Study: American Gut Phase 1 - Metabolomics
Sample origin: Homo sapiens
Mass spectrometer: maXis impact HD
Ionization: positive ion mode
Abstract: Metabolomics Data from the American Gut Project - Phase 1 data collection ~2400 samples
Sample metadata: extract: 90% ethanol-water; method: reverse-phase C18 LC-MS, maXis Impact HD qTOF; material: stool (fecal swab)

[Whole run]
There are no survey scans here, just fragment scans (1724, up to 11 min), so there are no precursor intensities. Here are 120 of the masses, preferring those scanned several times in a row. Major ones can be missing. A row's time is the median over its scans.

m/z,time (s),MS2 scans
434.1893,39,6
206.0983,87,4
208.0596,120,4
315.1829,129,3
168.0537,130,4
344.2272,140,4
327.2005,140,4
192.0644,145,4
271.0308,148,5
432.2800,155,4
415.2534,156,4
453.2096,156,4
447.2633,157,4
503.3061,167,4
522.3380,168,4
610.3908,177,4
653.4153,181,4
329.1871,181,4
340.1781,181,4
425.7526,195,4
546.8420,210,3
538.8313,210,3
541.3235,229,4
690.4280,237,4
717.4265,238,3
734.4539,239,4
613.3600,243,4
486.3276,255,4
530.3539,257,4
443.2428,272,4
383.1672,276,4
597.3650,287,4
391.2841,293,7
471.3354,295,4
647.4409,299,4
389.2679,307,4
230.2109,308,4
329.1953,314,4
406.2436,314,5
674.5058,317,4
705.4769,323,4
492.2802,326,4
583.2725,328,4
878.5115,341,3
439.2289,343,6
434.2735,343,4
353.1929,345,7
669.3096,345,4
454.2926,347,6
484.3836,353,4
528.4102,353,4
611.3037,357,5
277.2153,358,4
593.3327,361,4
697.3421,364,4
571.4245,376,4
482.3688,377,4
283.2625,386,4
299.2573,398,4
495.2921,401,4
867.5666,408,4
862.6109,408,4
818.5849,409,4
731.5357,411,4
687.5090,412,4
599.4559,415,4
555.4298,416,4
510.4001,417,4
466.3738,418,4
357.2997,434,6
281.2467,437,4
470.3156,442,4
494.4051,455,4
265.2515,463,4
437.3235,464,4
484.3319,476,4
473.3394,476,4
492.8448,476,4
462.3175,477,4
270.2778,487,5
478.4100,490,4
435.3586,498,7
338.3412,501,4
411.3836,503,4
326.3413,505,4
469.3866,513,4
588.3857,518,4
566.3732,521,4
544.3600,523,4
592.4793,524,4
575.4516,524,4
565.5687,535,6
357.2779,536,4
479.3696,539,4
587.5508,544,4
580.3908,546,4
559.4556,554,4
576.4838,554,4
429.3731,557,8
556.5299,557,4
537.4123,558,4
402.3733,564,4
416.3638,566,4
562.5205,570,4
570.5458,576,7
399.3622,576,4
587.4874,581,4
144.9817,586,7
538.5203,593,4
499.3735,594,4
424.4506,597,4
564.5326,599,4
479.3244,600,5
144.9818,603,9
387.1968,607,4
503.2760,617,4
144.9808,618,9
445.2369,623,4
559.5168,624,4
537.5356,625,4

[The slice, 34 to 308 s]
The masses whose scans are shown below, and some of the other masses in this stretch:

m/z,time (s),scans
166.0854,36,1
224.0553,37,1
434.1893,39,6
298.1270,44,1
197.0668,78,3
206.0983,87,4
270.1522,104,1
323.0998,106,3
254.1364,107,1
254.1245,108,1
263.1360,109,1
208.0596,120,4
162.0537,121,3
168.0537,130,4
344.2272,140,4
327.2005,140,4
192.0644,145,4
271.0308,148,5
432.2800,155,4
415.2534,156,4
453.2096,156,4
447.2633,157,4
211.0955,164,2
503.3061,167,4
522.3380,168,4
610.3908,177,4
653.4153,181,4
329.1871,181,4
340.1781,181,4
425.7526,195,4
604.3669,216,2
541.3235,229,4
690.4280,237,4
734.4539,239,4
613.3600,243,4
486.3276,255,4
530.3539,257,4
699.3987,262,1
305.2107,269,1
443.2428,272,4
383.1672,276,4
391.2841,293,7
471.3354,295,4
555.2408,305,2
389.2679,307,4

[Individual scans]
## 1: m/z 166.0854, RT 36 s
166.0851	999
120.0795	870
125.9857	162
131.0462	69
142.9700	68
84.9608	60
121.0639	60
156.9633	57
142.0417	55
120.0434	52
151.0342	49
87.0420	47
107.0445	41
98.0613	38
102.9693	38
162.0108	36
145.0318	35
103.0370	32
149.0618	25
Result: Tentative composition C9H12NO2+. This scan alone may not settle the call.

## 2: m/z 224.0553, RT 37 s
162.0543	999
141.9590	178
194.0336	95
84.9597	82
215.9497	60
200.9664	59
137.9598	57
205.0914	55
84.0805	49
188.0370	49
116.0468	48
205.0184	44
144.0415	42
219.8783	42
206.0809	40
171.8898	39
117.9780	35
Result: Tentative composition C10H10NO5+. Estimated probability 0.61.
Structure candidates for C10H9NO5 [M+H]+, most likely first: 0.08 3,6,7-trihydroxy-4H-isoquinoline-3-carboxylic acid, O=C(O)C1(O)Cc2cc(O)c(O)cc2C=N1 | 0.06 O=C(O)C1=CC23CC(=O)C(O)=CC2(CN1)O3 (in silico) | 0.86 not listed
Peak assignments: 162.0543 C9H8NO2+ (CH2O3 lost)

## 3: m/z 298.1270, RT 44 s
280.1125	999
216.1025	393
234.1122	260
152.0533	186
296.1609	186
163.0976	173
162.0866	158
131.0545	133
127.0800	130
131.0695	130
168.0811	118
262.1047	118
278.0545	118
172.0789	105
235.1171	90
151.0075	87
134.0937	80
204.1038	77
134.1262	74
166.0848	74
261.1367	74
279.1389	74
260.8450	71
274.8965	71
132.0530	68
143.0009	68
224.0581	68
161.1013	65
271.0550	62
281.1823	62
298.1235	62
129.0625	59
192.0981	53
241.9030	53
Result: Ion formula C14H20NO6+; adduct and structure open. This scan alone may not settle the call.

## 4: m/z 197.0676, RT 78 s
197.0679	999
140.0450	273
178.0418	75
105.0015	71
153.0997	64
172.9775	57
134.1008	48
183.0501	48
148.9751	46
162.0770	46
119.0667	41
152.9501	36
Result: Tentative composition C7H9N4O3+. This scan alone may not settle the call.

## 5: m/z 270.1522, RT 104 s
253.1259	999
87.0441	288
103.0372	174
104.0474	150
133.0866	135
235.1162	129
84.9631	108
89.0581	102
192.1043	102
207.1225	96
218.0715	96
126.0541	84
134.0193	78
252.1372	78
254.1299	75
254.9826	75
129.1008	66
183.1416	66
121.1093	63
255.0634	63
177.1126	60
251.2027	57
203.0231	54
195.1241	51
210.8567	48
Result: Mass differences fit NH3 to 253.1259, C6H6 to 192.1043. Fragments with one fitting formula: 87.0441 C4H7O2+.

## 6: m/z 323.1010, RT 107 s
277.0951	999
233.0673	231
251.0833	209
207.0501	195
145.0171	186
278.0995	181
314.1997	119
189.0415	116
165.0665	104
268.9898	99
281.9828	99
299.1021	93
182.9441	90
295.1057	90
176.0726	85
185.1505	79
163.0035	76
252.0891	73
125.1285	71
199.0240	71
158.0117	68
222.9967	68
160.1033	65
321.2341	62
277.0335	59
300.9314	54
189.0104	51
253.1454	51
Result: Tentative composition C18H15N2O4+. This scan alone may not settle the call. Estimated probability 0.72.
Peak assignments: 295.1057 C17H15N2O3+ (CO lost) | 277.0951 C17H13N2O2+ (CH2O2 lost) | 233.0673 C12H11NO4+• | 189.0415 C10H7NO3+• | 165.0665 C8H9N2O2+

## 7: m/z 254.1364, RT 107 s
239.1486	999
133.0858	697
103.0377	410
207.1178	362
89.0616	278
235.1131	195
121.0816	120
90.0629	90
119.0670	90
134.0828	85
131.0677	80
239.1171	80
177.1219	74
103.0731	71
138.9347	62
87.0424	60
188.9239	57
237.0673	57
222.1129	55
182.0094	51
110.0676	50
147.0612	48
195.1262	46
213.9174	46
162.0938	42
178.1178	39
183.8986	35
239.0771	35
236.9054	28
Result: Ion formula C11H21NNaO4+; adduct and structure open. This ion alone may not settle the call. Some main peaks are unassigned, so the spectrum may be mixed.

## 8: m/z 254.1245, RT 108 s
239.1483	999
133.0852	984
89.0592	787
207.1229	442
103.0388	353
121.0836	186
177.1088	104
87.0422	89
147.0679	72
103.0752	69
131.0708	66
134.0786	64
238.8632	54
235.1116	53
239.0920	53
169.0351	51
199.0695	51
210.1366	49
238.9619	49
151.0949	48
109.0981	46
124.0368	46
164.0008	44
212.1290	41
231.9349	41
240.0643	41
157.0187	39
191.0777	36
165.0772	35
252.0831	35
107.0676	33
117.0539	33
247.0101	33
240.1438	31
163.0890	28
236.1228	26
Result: Fragments with one fitting formula: 131.0708 C6H11O3+, 103.0388 C4H7O3+, 89.0592 C4H9O2+. Often a marker: 89.0592 (polyethylene glycol unit); isomers are possible.

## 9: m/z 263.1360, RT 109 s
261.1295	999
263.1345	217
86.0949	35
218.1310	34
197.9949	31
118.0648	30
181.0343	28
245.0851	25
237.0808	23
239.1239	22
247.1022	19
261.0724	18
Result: Tentative composition C12H20N2NaO3+. This ion alone may not settle the call.

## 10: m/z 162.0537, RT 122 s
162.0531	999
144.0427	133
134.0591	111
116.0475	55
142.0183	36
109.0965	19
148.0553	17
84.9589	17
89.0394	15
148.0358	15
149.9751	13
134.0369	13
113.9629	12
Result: Mass differences fit H2O to 144.0427, CO to 134.0591, CH2O2 to 116.0475.

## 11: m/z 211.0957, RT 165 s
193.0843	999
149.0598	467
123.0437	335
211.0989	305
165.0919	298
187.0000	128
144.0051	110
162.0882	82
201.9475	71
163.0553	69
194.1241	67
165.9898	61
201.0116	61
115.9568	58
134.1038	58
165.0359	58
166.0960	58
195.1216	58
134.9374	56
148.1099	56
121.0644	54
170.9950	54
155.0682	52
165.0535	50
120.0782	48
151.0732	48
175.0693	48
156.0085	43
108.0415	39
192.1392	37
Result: Tentative composition C11H15O4+. This ion alone may not settle the call.

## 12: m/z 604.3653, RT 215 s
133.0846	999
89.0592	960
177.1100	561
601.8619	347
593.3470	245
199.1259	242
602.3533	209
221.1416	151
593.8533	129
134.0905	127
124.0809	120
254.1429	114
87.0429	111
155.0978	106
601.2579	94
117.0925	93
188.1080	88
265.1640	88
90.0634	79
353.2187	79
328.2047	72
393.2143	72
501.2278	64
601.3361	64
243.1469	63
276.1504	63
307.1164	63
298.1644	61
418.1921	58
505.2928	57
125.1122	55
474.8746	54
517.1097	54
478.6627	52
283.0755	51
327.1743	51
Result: Tentative composition C30H54NO11+. This scan alone may not settle the call.

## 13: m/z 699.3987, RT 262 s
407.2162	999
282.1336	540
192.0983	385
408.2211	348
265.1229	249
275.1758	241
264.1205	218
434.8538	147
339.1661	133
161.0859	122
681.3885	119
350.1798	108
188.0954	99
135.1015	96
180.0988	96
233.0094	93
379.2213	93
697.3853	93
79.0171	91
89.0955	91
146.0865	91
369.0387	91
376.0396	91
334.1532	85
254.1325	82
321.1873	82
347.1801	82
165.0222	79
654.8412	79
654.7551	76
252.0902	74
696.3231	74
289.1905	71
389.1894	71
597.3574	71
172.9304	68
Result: Mass differences fit H2O to 681.3885. Fragments with one fitting formula: 135.1015 C6H15O3+, 89.0955 C5H13O+, 79.0171 C5H3O+.

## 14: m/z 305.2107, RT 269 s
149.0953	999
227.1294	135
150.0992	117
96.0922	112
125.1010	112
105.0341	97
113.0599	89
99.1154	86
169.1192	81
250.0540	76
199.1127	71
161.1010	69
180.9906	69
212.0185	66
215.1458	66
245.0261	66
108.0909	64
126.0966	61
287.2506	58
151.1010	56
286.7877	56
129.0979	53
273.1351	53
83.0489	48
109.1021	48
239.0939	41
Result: Tentative composition C19H29O3+. Estimated probability 0.83.
Peak assignments: 149.0953 C10H13O+ | 113.0599 C6H9O2+ | 105.0341 C7H5O+ | 83.0489 C5H7O+

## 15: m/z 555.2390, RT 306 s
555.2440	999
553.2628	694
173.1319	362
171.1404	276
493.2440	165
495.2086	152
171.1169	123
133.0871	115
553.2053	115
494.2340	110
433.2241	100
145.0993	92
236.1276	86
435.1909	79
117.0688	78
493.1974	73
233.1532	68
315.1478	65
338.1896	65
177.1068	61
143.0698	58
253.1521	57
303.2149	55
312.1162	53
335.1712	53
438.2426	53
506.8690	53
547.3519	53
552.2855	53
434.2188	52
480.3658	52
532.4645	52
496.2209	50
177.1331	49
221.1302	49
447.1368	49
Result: Tentative composition C25H40NaO12+. This scan alone may not settle the call.

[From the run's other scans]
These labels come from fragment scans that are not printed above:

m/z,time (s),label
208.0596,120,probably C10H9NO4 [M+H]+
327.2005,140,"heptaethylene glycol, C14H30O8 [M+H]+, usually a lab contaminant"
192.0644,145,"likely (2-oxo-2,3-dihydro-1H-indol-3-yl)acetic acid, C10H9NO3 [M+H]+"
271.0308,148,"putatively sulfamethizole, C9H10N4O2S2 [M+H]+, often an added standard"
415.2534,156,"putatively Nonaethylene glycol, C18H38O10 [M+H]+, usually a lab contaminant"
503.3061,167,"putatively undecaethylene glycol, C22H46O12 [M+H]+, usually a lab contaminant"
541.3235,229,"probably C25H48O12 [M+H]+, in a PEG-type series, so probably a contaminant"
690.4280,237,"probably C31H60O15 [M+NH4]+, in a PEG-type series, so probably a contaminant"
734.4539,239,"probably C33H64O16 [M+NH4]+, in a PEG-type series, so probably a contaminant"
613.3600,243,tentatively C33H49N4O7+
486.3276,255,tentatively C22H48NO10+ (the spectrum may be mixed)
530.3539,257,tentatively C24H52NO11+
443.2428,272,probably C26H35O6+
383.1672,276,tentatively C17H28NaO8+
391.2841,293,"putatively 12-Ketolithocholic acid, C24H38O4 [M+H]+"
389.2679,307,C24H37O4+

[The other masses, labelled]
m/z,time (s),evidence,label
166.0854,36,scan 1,tentatively C9H12NO2+
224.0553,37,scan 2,tentatively C10H10NO5+
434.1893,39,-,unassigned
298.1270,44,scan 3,probably C14H20NO6+
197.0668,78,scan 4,tentatively C7H9N4O3+
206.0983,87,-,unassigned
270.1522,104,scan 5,unassigned
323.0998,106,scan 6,tentatively C18H15N2O4+
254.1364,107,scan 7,probably C11H21NNaO4+ (the spectrum may be mixed)
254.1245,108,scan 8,unassigned
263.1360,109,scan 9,tentatively C12H20N2NaO3+
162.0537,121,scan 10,unassigned
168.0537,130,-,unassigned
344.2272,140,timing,"probably [M+NH4]+ of the molecule that gives 327.2005 (heptaethylene glycol), usually a lab contaminant"
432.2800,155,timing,"probably [M+NH4]+ of the molecule that gives 415.2534 (putatively Nonaethylene glycol), usually a lab contaminant"
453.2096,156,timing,"probably [M+K]+ of the molecule that gives 415.2534 (putatively Nonaethylene glycol), usually a lab contaminant"
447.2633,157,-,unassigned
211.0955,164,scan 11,tentatively C11H15O4+
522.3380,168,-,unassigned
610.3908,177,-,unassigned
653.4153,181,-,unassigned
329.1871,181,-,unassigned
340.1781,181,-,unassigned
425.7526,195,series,"probably an ethoxylated polymer, in a series 44.026 Da apart in neutral mass"
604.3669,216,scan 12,tentatively C30H54NO11+
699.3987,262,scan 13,unassigned
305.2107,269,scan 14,tentatively C19H29O3+
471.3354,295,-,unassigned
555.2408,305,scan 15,tentatively C25H40NaO12+

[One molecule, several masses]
- At 140 s, 2 masses probably come from one molecule, heptaethylene glycol (C14H30O8), usually a lab contaminant: 327.2005 [M+H]+ and 344.2272 [M+NH4]+.
- At 156 s, 3 masses probably come from one molecule, putatively Nonaethylene glycol (C18H38O10), usually a lab contaminant: 415.2534 [M+H]+, 432.2800 [M+NH4]+ and 453.2096 [M+K]+.